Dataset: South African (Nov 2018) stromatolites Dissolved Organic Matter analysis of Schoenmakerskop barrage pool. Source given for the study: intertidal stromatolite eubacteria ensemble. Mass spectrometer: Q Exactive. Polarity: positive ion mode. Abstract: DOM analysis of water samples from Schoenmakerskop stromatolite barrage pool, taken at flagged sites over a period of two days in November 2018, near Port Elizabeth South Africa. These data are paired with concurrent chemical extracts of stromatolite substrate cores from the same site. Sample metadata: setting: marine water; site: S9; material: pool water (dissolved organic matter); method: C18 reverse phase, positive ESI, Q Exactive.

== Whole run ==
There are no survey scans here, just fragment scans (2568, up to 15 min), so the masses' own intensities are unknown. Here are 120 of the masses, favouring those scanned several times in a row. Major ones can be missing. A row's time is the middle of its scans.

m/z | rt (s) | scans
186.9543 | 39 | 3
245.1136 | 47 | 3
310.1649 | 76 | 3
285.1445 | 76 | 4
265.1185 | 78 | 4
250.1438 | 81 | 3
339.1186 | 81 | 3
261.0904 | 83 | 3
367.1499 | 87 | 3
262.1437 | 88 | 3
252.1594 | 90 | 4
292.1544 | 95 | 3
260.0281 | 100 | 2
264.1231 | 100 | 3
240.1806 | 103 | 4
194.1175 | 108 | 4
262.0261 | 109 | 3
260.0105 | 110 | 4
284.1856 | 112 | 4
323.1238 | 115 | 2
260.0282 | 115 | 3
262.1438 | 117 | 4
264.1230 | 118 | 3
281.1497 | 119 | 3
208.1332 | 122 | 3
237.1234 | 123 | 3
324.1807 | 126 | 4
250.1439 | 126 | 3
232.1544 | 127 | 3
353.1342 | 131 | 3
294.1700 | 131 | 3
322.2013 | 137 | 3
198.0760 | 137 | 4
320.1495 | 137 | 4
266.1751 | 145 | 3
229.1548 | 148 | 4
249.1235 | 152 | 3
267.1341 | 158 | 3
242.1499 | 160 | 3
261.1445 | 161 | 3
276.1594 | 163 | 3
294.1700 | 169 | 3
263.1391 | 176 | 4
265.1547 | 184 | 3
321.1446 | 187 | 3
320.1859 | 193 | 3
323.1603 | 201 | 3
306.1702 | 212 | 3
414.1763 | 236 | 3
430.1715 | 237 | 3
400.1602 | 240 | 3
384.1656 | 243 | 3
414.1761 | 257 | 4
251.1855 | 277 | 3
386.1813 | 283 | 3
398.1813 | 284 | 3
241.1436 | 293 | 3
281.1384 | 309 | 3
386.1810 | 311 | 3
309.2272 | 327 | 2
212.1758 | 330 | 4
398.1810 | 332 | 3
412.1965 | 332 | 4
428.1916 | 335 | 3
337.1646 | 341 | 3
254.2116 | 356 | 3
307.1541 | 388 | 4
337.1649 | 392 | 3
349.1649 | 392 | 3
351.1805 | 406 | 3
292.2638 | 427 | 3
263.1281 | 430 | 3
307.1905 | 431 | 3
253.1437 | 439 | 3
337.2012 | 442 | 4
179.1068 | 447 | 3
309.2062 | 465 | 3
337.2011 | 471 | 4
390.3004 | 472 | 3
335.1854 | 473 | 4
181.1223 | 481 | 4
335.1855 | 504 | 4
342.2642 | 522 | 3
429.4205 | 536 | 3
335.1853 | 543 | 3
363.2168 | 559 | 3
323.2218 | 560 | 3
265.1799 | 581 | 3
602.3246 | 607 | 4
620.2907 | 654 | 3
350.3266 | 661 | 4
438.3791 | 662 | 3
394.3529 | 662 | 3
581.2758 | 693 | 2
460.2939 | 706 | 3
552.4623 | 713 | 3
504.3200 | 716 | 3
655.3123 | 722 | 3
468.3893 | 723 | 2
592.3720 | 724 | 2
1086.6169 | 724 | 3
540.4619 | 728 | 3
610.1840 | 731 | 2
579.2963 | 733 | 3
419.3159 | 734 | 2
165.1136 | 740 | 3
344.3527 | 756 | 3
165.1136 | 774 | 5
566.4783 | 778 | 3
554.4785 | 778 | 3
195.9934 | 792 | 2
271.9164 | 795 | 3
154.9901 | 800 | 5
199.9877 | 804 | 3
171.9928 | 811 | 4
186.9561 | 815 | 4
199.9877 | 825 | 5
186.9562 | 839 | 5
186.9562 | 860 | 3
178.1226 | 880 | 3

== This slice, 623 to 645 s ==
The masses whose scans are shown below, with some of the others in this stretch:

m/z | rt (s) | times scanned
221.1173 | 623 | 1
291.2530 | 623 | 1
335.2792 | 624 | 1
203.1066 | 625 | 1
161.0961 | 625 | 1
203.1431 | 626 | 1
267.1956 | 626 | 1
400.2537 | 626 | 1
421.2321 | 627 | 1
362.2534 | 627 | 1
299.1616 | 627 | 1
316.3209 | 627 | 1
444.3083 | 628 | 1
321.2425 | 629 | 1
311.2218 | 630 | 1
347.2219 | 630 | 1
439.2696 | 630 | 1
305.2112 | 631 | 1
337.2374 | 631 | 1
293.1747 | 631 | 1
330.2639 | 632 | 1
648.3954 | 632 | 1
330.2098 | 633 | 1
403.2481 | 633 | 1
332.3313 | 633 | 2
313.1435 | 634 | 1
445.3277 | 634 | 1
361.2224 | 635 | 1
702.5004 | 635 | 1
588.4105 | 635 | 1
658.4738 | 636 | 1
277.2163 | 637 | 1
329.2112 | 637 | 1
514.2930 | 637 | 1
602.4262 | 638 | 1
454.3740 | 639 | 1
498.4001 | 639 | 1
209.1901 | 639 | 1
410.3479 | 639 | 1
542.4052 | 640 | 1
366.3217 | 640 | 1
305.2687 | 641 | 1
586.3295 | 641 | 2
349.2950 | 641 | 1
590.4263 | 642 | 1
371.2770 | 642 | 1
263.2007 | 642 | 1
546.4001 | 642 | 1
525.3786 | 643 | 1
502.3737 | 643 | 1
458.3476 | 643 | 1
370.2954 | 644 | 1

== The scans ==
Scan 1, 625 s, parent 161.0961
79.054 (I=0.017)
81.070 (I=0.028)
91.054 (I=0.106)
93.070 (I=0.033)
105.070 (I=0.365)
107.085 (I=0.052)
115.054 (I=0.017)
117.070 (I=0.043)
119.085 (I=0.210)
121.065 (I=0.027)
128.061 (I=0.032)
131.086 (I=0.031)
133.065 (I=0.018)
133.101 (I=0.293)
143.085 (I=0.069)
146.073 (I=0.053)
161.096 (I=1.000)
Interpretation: Ion formula C11H13O+; adduct and structure open.
Peak assignments: 79.054 C6H7+ loss of C5H6O | 81.070 C6H9+ loss of C5H4O | 91.054 C7H7+ loss of C4H6O | 93.070 C7H9+ loss of C4H4O | 105.070 C8H9+ loss of C3H4O | 107.085 C8H11+ loss of C3H2O | 115.054 C9H7+ loss of C2H6O | 117.070 C9H9+ loss of C2H4O | 119.085 C9H11+ loss of C2H2O | 121.065 C8H9O+ loss of C3H4 | 131.086 C10H11+ loss of CH2O | 133.065 C9H9O+ loss of C2H4 | 133.101 C10H13+ loss of CO | 143.085 C11H11+ loss of H2O | 146.073 C10H10O+• | 161.096 precursor

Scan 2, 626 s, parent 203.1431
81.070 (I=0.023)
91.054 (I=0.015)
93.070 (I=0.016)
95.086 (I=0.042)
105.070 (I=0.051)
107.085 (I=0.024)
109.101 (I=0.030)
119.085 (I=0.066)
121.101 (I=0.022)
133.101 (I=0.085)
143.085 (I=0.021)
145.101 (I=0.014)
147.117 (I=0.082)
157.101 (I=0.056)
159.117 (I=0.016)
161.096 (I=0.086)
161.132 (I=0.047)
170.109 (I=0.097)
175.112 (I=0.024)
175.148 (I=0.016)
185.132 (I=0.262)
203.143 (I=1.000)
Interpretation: Ion formula C14H19O+; adduct and structure open.
Peak assignments: 81.070 C6H9+ | 91.054 C7H7+ | 93.070 C7H9+ | 95.086 C7H11+ | 105.070 C8H9+ loss of C6H10O | 107.085 C8H11+ loss of C6H8O | 109.101 C8H13+ loss of C6H6O | 119.085 C9H11+ loss of C5H8O | 121.101 C9H13+ loss of C5H6O | 133.101 C10H13+ loss of C4H6O | 143.085 C11H11+ loss of C3H8O | 145.101 C11H13+ loss of C3H6O | 147.117 C11H15+ loss of C3H4O | 157.101 C12H13+ loss of C2H6O | 159.117 C12H15+ loss of C2H4O | 161.096 C11H13O+ loss of C3H6 | 161.132 C12H17+ loss of C2H2O | 170.109 C13H14+• | 175.112 C12H15O+ loss of C2H4 | 175.148 C13H19+ loss of CO | 185.132 C14H17+ loss of H2O | 203.143 precursor

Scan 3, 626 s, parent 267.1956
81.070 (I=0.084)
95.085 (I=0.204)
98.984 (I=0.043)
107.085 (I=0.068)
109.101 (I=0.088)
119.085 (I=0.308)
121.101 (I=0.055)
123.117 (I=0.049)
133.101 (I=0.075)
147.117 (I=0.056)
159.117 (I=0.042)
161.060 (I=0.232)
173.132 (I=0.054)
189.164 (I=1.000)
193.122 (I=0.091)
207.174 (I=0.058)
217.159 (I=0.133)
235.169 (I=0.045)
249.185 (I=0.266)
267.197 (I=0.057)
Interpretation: Ion formula C16H27O3+; adduct and structure open. Class: Prenol lipids.
Peak assignments: 81.070 C6H9+ | 95.085 C7H11+ | 107.085 C8H11+ | 109.101 C8H13+ | 119.085 C9H11+ | 121.101 C9H13+ | 123.117 C9H15+ | 133.101 C10H13+ | 147.117 C11H15+ | 173.132 C13H17+ | 189.164 C14H21+ loss of C2H6O3 | 193.122 C12H17O2+ loss of C4H10O | 207.174 C14H23O+ loss of C2H4O2 | 217.159 C15H21O+ | 235.169 C15H23O2+ loss of CH4O | 249.185 C16H25O2+ loss of H2O | 267.197 precursor

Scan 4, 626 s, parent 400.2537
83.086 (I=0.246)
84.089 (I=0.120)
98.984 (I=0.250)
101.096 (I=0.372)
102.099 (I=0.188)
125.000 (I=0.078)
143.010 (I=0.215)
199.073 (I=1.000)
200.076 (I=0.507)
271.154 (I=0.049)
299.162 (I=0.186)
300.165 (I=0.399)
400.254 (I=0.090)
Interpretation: [M+H]+ of C18H39O7P, probably Tri(butoxyethyl)phosphate, CCCCOCCOP(=O)(OCCOCCCC)OCCOCCCC. Class: Organic phosphoric acids and derivatives. The selected precursor is its M+1 isotope peak.

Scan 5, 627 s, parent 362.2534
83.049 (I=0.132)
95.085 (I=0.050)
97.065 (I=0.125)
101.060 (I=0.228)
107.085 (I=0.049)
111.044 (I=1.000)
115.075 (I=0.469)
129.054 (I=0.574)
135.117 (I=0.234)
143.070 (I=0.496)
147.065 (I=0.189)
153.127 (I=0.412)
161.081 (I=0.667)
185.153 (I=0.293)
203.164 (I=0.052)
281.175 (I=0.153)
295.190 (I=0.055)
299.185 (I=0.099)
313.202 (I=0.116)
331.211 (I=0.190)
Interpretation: Ion formula C18H36NO6+; adduct and structure open. Class: Fatty Acyls.
Peak assignments: 83.049 C5H7O+ | 95.085 C7H11+ | 97.065 C6H9O+ | 101.060 C5H9O2+ | 107.085 C8H11+ | 111.044 C6H7O2+ | 115.075 C6H11O2+ | 129.054 C6H9O3+ | 135.117 C10H15+ | 143.070 C7H11O3+ | 147.065 C6H11O4+ | 153.127 C10H17O+ | 161.081 C7H13O4+ | 185.153 C11H21O2+ | 203.164 C11H23O3+ | 281.175 C16H25O4+ | 295.190 C17H27O4+ | 299.185 C16H27O5+ | 313.202 C17H29O5+ | 331.211 C17H31O6+ loss of CH5N

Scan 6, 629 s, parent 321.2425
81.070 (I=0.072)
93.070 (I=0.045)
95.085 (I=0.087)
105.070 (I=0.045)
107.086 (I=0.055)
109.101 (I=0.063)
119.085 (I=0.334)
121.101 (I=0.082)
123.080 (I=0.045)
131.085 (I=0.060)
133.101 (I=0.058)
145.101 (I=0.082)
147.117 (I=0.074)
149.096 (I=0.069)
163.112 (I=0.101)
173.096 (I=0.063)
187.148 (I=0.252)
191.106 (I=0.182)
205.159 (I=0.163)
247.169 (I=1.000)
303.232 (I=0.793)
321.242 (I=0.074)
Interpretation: Ion C20H33O3+, likely [M+H]+ of C20H32O3; structure open. Class: Prenol lipids.
Peak assignments: 81.070 C6H9+ | 93.070 C7H9+ | 95.085 C7H11+ | 105.070 C8H9+ | 107.086 C8H11+ | 109.101 C8H13+ | 119.085 C9H11+ | 121.101 C9H13+ | 123.080 C8H11O+ | 131.085 C10H11+ | 133.101 C10H13+ | 145.101 C11H13+ | 147.117 C11H15+ | 149.096 C10H13O+ | 163.112 C11H15O+ | 173.096 C12H13O+ | 187.148 C14H19+ | 191.106 C12H15O2+ | 205.159 C14H21O+ | 247.169 C16H23O2+ loss of C4H10O | 303.232 C20H31O2+ loss of H2O | 321.242 precursor

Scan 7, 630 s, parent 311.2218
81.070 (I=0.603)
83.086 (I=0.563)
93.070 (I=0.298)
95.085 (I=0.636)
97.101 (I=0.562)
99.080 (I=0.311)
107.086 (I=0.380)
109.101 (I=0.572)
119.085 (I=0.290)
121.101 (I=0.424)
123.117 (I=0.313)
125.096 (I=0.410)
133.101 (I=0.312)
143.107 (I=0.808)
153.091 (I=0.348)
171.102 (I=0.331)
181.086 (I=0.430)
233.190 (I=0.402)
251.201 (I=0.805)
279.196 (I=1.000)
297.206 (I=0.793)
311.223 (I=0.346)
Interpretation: Ion formula C18H31O4+; adduct and structure open.
Peak assignments: 81.070 C6H9+ | 83.086 C6H11+ | 93.070 C7H9+ | 95.085 C7H11+ | 97.101 C7H13+ | 99.080 C6H11O+ | 107.086 C8H11+ | 109.101 C8H13+ | 119.085 C9H11+ | 121.101 C9H13+ | 123.117 C9H15+ | 125.096 C8H13O+ | 133.101 C10H13+ | 143.107 C8H15O2+ | 153.091 C9H13O2+ | 171.102 C9H15O3+ | 181.086 C10H13O3+ | 233.190 C16H25O+ loss of C2H6O3 | 251.201 C16H27O2+ loss of C2H4O2 | 279.196 C17H27O3+ loss of CH4O | 297.206 C17H29O4+ loss of CH2 | 311.223 precursor

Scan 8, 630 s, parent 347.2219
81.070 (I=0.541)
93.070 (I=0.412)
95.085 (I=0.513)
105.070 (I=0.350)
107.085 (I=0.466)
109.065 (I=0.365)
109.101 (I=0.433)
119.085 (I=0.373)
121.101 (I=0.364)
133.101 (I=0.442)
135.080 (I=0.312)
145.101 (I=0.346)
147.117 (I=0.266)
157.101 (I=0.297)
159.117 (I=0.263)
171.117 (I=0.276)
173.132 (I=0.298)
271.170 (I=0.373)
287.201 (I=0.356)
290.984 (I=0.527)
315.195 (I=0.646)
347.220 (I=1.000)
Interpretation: Ion C21H31O4+, likely [M+H]+ of C21H30O4; structure open.
Candidates for C21H30O4 [M+H]+, with the chance of each: COC1C=C(CCC2(C)C(C)CCC3(C)C(C=O)=CCCC32)C(=O)O1, p=4% | Methyl 2alpha-hydroxyhardwickiate, COC(=O)C1=CC(O)CC2C1(C)CCC(C)C2(C)CCc1ccoc1, p=4% | Clerodermic acid methyl ester, COC(=O)C1=CCCC2C1(C)CCC(C)C2(C)CCC1=CC(=O)OC1, p=4% | none of these, p=88%
Peak assignments: 81.070 C6H9+ | 93.070 C7H9+ | 95.085 C7H11+ | 105.070 C8H9+ | 107.085 C8H11+ | 109.065 C7H9O+ | 109.101 C8H13+ | 119.085 C9H11+ | 121.101 C9H13+ | 133.101 C10H13+ | 135.080 C9H11O+ | 145.101 C11H13+ | 147.117 C11H15+ | 157.101 C12H13+ | 159.117 C12H15+ | 171.117 C13H15+ | 173.132 C13H17+ | 271.170 C18H23O2+ loss of C3H8O2 | 287.201 C19H27O2+ loss of C2H4O2 | 315.195 C20H27O3+ loss of CH4O | 347.220 precursor

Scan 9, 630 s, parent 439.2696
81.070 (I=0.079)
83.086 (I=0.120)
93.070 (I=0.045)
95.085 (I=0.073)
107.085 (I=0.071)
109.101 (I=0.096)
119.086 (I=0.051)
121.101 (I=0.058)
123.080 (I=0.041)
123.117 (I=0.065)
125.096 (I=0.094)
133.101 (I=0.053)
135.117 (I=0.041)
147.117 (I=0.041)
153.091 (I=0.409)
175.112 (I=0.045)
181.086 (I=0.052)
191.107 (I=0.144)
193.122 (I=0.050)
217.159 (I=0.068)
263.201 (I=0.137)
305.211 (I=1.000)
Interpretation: Ion formula C24H39O7+; adduct and structure open.
Peak assignments: 81.070 C6H9+ | 83.086 C6H11+ | 93.070 C7H9+ | 95.085 C7H11+ | 107.085 C8H11+ | 109.101 C8H13+ | 119.086 C9H11+ | 121.101 C9H13+ | 123.080 C8H11O+ | 123.117 C9H15+ | 125.096 C8H13O+ | 133.101 C10H13+ | 135.117 C10H15+ | 147.117 C11H15+ | 153.091 C9H13O2+ | 175.112 C12H15O+ | 181.086 C10H13O3+ | 191.107 C12H15O2+ | 193.122 C12H17O2+ | 217.159 C15H21O+ | 263.201 C17H27O2+ | 305.211 C19H29O3+

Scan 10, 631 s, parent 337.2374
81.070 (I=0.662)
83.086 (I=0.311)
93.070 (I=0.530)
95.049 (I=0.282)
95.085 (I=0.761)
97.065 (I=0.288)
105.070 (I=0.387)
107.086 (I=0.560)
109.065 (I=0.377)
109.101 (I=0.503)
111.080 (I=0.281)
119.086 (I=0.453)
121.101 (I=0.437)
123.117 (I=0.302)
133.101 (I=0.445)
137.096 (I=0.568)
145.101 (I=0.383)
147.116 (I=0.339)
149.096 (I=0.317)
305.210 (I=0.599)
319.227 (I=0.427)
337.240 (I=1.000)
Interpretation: Mass differences fit H2O to 319.227. By mass alone: 149.096 C10H13O+, 147.116 C11H15+, 145.101 C11H13+, 137.096 C9H13O+, 133.101 C10H13+, 123.117 C9H15+, 121.101 C9H13+, 119.086 C9H11+, 111.080 C7H11O+, 109.101 C8H13+, 109.065 C7H9O+, 107.086 C8H11+, 105.070 C8H9+, 97.065 C6H9O+, 95.085 C7H11+, 95.049 C6H7O+, 93.070 C7H9+, 83.086 C6H11+, 81.070 C6H9+.

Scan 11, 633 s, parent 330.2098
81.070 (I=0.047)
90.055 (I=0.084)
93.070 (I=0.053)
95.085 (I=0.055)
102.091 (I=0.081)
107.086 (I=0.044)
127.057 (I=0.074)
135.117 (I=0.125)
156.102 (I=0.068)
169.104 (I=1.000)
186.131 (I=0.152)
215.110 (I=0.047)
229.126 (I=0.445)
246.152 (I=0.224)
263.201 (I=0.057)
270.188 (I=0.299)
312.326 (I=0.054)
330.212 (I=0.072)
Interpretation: Ion C17H32NO3S+, likely [M+H]+ of C17H31NO3S; structure open.
Peak assignments: 81.070 C6H9+ | 90.055 C3H8NO2+ | 93.070 C7H9+ | 95.085 C7H11+ | 102.091 C5H12NO+ | 107.086 C8H11+ | 127.057 C7H11S+ | 135.117 C10H15+ | 156.102 C8H14NO2+ | 169.104 C10H17S+ | 186.131 C10H20NS+ | 215.110 C11H19O2S+ | 229.126 C12H21O2S+ | 246.152 C12H24NO2S+ loss of C5H8O | 263.201 C17H27O2+ | 270.188 C15H28NOS+ loss of C2H4O2 | 330.212 precursor

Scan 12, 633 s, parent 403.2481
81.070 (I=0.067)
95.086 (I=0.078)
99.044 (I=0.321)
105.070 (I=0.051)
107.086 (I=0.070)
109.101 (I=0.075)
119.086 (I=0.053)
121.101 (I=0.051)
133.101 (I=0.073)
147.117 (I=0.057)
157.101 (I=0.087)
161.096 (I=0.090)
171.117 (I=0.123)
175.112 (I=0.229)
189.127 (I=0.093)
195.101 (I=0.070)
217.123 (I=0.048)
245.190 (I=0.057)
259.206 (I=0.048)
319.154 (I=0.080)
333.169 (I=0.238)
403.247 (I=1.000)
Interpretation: Ion formula C24H35O5+; adduct and structure open.
Peak assignments: 81.070 C6H9+ | 95.086 C7H11+ | 99.044 C5H7O2+ | 105.070 C8H9+ | 107.086 C8H11+ | 109.101 C8H13+ | 119.086 C9H11+ | 121.101 C9H13+ | 133.101 C10H13+ | 147.117 C11H15+ | 157.101 C12H13+ | 161.096 C11H13O+ | 171.117 C13H15+ | 175.112 C12H15O+ | 189.127 C13H17O+ | 195.101 C11H15O3+ | 217.123 C14H17O2+ | 245.190 C17H25O+ | 259.206 C18H27O+ | 319.154 C18H23O5+ loss of C6H12 | 333.169 C19H25O5+ loss of C5H10 | 403.247 precursor

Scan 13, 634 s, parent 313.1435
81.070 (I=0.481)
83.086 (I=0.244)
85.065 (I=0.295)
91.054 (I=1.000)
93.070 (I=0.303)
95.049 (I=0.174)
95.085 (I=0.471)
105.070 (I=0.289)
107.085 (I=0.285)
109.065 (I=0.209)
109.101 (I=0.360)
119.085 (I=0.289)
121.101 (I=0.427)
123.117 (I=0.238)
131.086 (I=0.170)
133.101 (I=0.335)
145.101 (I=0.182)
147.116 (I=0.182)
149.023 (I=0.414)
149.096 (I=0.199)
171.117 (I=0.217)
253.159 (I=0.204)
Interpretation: Ion formula C19H21O4+; adduct and structure open.
Peak assignments: 81.070 C6H9+ | 83.086 C6H11+ | 85.065 C5H9O+ | 91.054 C7H7+ | 93.070 C7H9+ | 95.049 C6H7O+ | 95.085 C7H11+ | 105.070 C8H9+ | 107.085 C8H11+ | 109.065 C7H9O+ | 109.101 C8H13+ | 119.085 C9H11+ | 121.101 C9H13+ | 123.117 C9H15+ | 131.086 C10H11+ | 133.101 C10H13+ | 145.101 C11H13+ | 147.116 C11H15+ | 149.023 C8H5O3+ | 149.096 C10H13O+ | 171.117 C13H15+

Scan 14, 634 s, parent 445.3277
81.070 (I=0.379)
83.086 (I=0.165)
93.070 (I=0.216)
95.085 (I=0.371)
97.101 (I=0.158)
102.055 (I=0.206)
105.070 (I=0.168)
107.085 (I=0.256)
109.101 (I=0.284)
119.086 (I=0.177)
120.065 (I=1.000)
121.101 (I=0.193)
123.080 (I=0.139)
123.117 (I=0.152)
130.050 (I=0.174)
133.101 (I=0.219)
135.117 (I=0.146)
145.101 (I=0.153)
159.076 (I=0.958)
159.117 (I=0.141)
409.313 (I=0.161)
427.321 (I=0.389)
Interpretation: By mass alone: 159.117 C12H15+, 159.076 C6H11N2O3+, 145.101 C11H13+, 135.117 C10H15+, 133.101 C10H13+, 130.050 C5H8NO3+, 123.117 C9H15+, 123.080 C8H11O+, 121.101 C9H13+, 120.065 C4H10NO3+, 119.086 C9H11+, 109.101 C8H13+, 107.085 C8H11+, 105.070 C8H9+, 102.055 C4H8NO2+, 97.101 C7H13+, 95.085 C7H11+, 93.070 C7H9+, 83.086 C6H11+, 81.070 C6H9+.

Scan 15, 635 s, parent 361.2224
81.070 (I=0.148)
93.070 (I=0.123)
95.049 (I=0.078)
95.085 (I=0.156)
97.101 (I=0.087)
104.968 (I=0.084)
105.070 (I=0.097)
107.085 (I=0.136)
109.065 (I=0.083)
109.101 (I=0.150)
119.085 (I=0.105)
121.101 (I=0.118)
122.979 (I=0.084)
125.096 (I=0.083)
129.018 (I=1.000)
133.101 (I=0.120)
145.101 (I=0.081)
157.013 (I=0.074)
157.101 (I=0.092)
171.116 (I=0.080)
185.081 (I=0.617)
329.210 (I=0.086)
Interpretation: Likely Tributyl citrate, CCCCOC(=O)CC(O)(CC(=O)OCCCC)C(=O)OCCCC or a close isomer (C18H32O7, [M+H]+). Class: Carboxylic acids and derivatives.
Candidates for C18H32O7 [M+H]+, with the chance of each: Tributyl citrate, CCCCOC(=O)CC(O)(CC(=O)OCCCC)C(=O)OCCCC, p=43% | tris(2-methylpropyl) 2-hydroxypropane-1,2,3-tricarboxylate, CC(C)COC(=O)CC(O)(CC(=O)OCC(C)C)C(=O)OCC(C)C, p=11% | 5-hexoxy-3-hexoxycarbonyl-3-hydroxy-5-oxopentanoic acid, CCCCCCOC(=O)CC(O)(CC(=O)O)C(=O)OCCCCCC, p=7% | CCCCCCOC(=O)CC(O)(CC(=O)OCCCCCC)C(=O)O, p=6% | tributyl 1-hydroxypropane-1,2,3-tricarboxylate, CCCCOC(=O)CC(C(=O)OCCCC)C(O)C(=O)OCCCC, p=5% | none of these, p=28%
Peak assignments: 81.070 C6H9+ | 93.070 C7H9+ | 95.049 C6H7O+ | 95.085 C7H11+ | 97.101 C7H13+ | 105.070 C8H9+ | 107.085 C8H11+ | 109.065 C7H9O+ | 109.101 C8H13+ | 119.085 C9H11+ | 121.101 C9H13+ | 125.096 C8H13O+ | 129.018 C5H5O4+ | 133.101 C10H13+ | 145.101 C11H13+ | 157.013 C6H5O5+ | 157.101 C12H13+ | 171.116 C13H15+ | 185.081 C9H13O4+

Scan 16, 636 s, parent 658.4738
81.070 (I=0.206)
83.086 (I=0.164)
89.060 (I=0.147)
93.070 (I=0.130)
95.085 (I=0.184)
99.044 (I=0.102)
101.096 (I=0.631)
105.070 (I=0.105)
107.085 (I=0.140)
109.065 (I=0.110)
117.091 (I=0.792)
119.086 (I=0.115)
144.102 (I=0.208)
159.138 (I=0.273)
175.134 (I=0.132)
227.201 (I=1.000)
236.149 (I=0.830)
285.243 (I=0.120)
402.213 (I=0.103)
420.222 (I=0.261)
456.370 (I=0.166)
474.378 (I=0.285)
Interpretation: Ion formula C32H68NO12+; adduct and structure open.
Peak assignments: 81.070 C6H9+ | 83.086 C6H11+ | 89.060 C4H9O2+ | 93.070 C7H9+ | 95.085 C7H11+ | 99.044 C5H7O2+ | 101.096 C6H13O+ | 105.070 C8H9+ | 107.085 C8H11+ | 109.065 C7H9O+ | 117.091 C6H13O2+ | 119.086 C9H11+ | 159.138 C9H19O2+ | 175.134 C9H19O3+ | 227.201 C14H27O2+ | 236.149 C10H22NO5+ | 285.243 C17H33O3+

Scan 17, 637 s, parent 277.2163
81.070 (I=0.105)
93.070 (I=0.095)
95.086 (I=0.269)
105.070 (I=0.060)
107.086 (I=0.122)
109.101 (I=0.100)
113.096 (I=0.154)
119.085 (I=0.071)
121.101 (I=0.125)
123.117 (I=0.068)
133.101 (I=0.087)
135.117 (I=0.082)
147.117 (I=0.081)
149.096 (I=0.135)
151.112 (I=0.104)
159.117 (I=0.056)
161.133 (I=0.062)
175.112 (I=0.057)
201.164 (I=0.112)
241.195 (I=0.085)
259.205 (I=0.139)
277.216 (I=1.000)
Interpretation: Ion formula C18H29O2+; adduct and structure open.
Peak assignments: 81.070 C6H9+ | 93.070 C7H9+ | 95.086 C7H11+ | 105.070 C8H9+ | 107.086 C8H11+ | 109.101 C8H13+ | 113.096 C7H13O+ | 119.085 C9H11+ | 121.101 C9H13+ | 123.117 C9H15+ | 133.101 C10H13+ | 135.117 C10H15+ | 147.117 C11H15+ | 149.096 C10H13O+ | 151.112 C10H15O+ | 159.117 C12H15+ | 161.133 C12H17+ | 175.112 C12H15O+ | 201.164 C15H21+ loss of C3H8O2 | 241.195 C18H25+ loss of 2 H2O | 259.205 C18H27O+ loss of H2O | 277.216 precursor

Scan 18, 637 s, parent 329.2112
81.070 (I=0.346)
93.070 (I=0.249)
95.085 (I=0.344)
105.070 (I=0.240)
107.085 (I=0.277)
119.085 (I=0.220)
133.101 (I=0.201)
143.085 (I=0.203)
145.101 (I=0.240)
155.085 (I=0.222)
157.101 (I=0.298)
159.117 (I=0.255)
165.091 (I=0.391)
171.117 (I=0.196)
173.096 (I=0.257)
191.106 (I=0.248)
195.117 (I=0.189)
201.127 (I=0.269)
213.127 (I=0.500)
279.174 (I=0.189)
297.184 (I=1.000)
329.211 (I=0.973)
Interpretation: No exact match. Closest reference: dydrogesterone, CC(=O)C1CCC2C3C=CC4=CC(=O)CCC4(C)C3CCC12C ([M+H]+ 313.2162), shifted by +15.9949 (+O). 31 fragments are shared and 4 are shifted. Formula C21H28O3, [M+H]+. The link is tentative.
Peak assignments: 81.070 C6H9+ | 93.070 C7H9+ | 95.085 C7H11+ | 105.070 C8H9+ | 107.085 C8H11+ | 119.085 C9H11+ | 133.101 C10H13+ | 143.085 C11H11+ | 145.101 C11H13+ | 155.085 C12H11+ | 157.101 C12H13+ | 159.117 C12H15+ | 165.091 C10H13O2+ | 171.117 C13H15+ | 173.096 C12H13O+ | 191.106 C12H15O2+ | 195.117 C15H15+ | 201.127 C14H17O+ | 213.127 C15H17O+ | 329.211 precursor

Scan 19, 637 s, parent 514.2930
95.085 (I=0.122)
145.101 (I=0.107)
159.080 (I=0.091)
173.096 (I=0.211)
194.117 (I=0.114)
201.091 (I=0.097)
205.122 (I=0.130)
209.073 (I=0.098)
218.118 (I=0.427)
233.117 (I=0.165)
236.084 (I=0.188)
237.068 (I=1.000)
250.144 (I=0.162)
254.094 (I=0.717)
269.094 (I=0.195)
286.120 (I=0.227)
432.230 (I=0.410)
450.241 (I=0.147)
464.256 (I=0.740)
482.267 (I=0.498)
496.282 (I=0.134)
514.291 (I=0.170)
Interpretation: Ion C26H45NO7P+; neutral C26H44NO7P, RDBE 6; structure open.
Peak assignments: 95.085 C7H11+ | 145.101 C11H13+ | 159.080 C11H11O+ | 173.096 C12H13O+ | 194.117 C11H16NO2+ | 201.091 C13H13O2+ | 205.122 C13H17O2+ | 218.118 C13H16NO2+ | 233.117 C14H17O3+ | 237.068 C12H14O3P+ | 250.144 C14H20NO3+ | 254.094 C12H17NO3P+ | 269.094 C13H18O4P+ | 286.120 C13H21NO4P+ | 432.230 C24H35NO4P+ | 450.241 C24H37NO5P+ | 464.256 C25H39NO5P+ | 482.267 C25H41NO6P+ loss of CH4O | 496.282 C26H43NO6P+ loss of H2O | 514.291 precursor

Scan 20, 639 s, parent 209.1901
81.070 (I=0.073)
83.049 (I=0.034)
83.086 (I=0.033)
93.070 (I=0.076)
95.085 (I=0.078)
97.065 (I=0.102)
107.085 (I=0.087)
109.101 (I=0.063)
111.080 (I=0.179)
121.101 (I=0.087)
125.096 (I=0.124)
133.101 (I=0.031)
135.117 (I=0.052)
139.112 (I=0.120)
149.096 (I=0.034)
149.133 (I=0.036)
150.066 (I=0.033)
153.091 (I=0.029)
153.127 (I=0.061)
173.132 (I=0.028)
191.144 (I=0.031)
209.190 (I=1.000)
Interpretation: Ion C14H25O+, likely [M+H]+ of C14H24O; structure open.
Peak assignments: 81.070 C6H9+ | 83.049 C5H7O+ | 83.086 C6H11+ | 93.070 C7H9+ | 95.085 C7H11+ | 97.065 C6H9O+ | 107.085 C8H11+ | 109.101 C8H13+ | 111.080 C7H11O+ loss of C7H14 | 121.101 C9H13+ loss of C5H12O | 125.096 C8H13O+ loss of C6H12 | 135.117 C10H15+ loss of C4H10O | 139.112 C9H15O+ loss of C5H10 | 149.133 C11H17+ loss of C3H8O | 153.127 C10H17O+ loss of C4H8 | 209.190 precursor

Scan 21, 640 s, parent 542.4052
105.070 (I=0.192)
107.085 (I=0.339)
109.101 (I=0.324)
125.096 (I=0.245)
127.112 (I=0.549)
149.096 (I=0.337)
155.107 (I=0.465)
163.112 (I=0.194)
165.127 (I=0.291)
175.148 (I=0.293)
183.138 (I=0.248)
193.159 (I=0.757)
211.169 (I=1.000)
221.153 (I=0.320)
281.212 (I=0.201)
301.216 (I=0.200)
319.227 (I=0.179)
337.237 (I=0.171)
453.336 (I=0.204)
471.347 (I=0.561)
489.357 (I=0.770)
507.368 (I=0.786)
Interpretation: Ion C30H56NO7+, likely [M+NH4]+ of C30H52O7; structure open. Class: Prenol lipids.
Peak assignments: 105.070 C8H9+ | 107.085 C8H11+ | 109.101 C8H13+ | 125.096 C8H13O+ | 127.112 C8H15O+ | 149.096 C10H13O+ | 155.107 C9H15O2+ | 163.112 C11H15O+ | 165.127 C11H17O+ | 175.148 C13H19+ | 183.138 C11H19O2+ | 193.159 C13H21O+ | 211.169 C13H23O2+ | 221.153 C14H21O2+ | 281.212 C17H29O3+ | 337.237 C20H33O4+ | 453.336 C30H45O3+ | 471.347 C30H47O4+ | 489.357 C30H49O5+ loss of 2 H2O + NH3 | 507.368 C30H51O6+ loss of H2O + NH3

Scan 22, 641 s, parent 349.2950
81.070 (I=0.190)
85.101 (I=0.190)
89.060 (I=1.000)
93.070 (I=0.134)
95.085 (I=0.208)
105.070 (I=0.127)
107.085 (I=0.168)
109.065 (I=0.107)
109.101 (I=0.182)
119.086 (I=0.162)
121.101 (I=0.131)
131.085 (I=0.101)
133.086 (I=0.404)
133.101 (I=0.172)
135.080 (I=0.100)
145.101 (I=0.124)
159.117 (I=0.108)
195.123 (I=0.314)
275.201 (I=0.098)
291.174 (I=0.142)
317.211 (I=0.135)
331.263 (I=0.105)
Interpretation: [M+H]+ of C19H40O5; a weak lead is 2-[2-[2-(2-undecoxyethoxy)ethoxy]ethoxy]ethanol, CCCCCCCCCCCOCCOCCOCCOCCO or something close to it. Class: Organooxygen compounds.
Peak assignments: 81.070 C6H9+ | 85.101 C6H13+ | 93.070 C7H9+ | 95.085 C7H11+ | 105.070 C8H9+ | 107.085 C8H11+ | 109.065 C7H9O+ | 109.101 C8H13+ | 119.086 C9H11+ | 121.101 C9H13+ | 131.085 C10H11+ | 133.101 C10H13+ | 135.080 C9H11O+ | 145.101 C11H13+ | 159.117 C12H15+ | 195.123 C8H19O5+

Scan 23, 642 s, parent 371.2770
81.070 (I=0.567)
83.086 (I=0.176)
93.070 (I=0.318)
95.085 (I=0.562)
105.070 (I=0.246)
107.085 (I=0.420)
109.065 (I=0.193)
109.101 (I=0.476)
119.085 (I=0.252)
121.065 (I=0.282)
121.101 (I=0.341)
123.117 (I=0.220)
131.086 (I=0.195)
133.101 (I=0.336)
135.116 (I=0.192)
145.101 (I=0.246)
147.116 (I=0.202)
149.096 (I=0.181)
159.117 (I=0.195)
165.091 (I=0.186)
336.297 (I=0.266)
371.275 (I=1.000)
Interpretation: Comes out with scan 22, and the two masses fit one molecule, C19H40O5, as [M+H]+ there and [M+Na]+ here. The ion is then C19H40NaO5+.
Peak assignments: 81.070 C6H9+ | 83.086 C6H11+ | 93.070 C7H9+ | 95.085 C7H11+ | 105.070 C8H9+ | 107.085 C8H11+ | 109.065 C7H9O+ | 109.101 C8H13+ | 119.085 C9H11+ | 121.065 C8H9O+ | 121.101 C9H13+ | 123.117 C9H15+ | 131.086 C10H11+ | 133.101 C10H13+ | 135.116 C10H15+ | 145.101 C11H13+ | 147.116 C11H15+ | 149.096 C10H13O+ | 159.117 C12H15+ | 371.275 precursor

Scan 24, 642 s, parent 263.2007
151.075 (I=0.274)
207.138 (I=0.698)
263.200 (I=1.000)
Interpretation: Ion formula C17H27O2+; adduct and structure open.
Peak assignments: 151.075 C9H11O2+ | 207.138 C13H19O2+ loss of C4H8 | 263.200 precursor

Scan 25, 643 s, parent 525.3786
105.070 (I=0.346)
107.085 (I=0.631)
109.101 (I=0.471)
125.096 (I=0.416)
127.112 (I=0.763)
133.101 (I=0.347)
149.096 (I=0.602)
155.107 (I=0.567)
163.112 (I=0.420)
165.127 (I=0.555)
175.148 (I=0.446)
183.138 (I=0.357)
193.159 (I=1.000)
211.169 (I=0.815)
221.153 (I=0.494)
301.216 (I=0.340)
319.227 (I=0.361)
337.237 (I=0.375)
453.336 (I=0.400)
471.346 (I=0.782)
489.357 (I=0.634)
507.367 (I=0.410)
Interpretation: Appears at about the same time as scan 21, and together they fit one molecule, C30H52O7, as [M+NH4]+ there and [M+H]+ here. The ion is then C30H53O7+.
Peak assignments: 105.070 C8H9+ | 107.085 C8H11+ | 109.101 C8H13+ | 125.096 C8H13O+ | 127.112 C8H15O+ | 133.101 C10H13+ | 149.096 C10H13O+ | 155.107 C9H15O2+ | 163.112 C11H15O+ | 165.127 C11H17O+ | 175.148 C13H19+ | 183.138 C11H19O2+ | 193.159 C13H21O+ | 211.169 C13H23O2+ | 221.153 C14H21O2+ | 319.227 C20H31O3+ | 337.237 C20H33O4+ | 453.336 C30H45O3+ | 471.346 C30H47O4+ loss of 3 H2O | 489.357 C30H49O5+ loss of 2 H2O | 507.367 C30H51O6+ loss of H2O

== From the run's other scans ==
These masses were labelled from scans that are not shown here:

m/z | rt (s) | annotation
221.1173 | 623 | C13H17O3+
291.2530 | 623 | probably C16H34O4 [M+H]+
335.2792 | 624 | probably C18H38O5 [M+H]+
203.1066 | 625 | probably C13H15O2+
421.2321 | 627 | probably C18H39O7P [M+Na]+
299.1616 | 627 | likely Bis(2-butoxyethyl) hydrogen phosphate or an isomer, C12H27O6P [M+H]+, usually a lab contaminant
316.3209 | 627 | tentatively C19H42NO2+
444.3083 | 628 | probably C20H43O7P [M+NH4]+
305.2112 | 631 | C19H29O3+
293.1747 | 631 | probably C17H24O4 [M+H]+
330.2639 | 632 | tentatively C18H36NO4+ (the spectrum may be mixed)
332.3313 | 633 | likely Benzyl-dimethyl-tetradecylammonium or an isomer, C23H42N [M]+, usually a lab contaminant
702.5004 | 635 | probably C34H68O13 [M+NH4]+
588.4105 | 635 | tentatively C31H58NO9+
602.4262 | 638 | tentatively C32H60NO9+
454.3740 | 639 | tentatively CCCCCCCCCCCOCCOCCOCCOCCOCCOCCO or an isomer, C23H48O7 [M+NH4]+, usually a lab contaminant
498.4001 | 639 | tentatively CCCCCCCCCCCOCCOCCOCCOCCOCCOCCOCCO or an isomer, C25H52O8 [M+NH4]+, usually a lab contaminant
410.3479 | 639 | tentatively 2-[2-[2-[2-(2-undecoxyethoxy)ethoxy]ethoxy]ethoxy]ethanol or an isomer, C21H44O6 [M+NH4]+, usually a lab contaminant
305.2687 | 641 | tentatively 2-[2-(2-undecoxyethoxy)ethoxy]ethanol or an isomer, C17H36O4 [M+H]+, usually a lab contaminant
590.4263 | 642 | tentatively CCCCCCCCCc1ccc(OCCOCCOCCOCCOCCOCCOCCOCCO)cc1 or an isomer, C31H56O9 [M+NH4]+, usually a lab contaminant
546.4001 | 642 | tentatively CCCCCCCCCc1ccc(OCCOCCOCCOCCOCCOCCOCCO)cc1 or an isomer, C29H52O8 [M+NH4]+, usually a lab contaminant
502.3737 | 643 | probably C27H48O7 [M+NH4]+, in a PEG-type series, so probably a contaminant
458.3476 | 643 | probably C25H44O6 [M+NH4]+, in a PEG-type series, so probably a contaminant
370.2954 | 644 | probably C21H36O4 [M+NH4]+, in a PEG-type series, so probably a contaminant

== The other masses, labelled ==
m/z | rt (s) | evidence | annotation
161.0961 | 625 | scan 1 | C11H13O+
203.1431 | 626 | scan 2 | C14H19O+
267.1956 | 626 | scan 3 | C16H27O3+
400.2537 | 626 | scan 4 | perhaps an isotope peak of C18H40O7P+
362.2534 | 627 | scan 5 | C18H36NO6+
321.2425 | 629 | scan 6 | probably C20H32O3 [M+H]+
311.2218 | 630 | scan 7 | C18H31O4+
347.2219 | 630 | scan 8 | probably C21H30O4 [M+H]+
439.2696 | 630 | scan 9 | C24H39O7+
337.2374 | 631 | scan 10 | not assigned
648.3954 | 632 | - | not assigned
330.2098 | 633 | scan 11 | probably C17H31NO3S [M+H]+
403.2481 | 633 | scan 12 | C24H35O5+
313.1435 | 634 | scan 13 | C19H21O4+
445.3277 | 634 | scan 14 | not assigned
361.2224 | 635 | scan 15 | likely Tributyl citrate or an isomer, C18H32O7 [M+H]+, usually a lab contaminant
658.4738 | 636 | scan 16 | C32H68NO12+
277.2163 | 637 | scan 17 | C18H29O2+
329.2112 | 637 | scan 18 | probably C21H28O3 [M+H]+
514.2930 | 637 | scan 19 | C26H45NO7P+
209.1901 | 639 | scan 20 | probably C14H24O [M+H]+
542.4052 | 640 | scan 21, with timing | probably [M+NH4]+ of the molecule that gives 525.3786 (C30H52O7)
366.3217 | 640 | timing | probably [M+NH4]+ of the molecule that gives 349.2950 (C19H40O5), usually a lab contaminant
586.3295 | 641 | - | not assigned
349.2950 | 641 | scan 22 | tentatively 2-[2-[2-(2-undecoxyethoxy)ethoxy]ethoxy]ethanol or an isomer, C19H40O5 [M+H]+, usually a lab contaminant
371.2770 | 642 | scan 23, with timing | probably [M+Na]+ of the molecule that gives 349.2950 (C19H40O5), usually a lab contaminant
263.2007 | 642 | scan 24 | C17H27O2+
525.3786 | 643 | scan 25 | probably C30H52O7 [M+H]+

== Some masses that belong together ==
- At 641 s, 3 masses probably come from one molecule, tentatively 2-[2-[2-(2-undecoxyethoxy)ethoxy]ethoxy]ethanol or an isomer (C19H40O5), usually a lab contaminant: 349.2950 [M+H]+, 371.2770 [M+Na]+ and 366.3217 [M+NH4]+.
- At 643 s, 2 masses probably come from one molecule, C30H52O7: 525.3786 [M+H]+ and 542.4052 [M+NH4]+.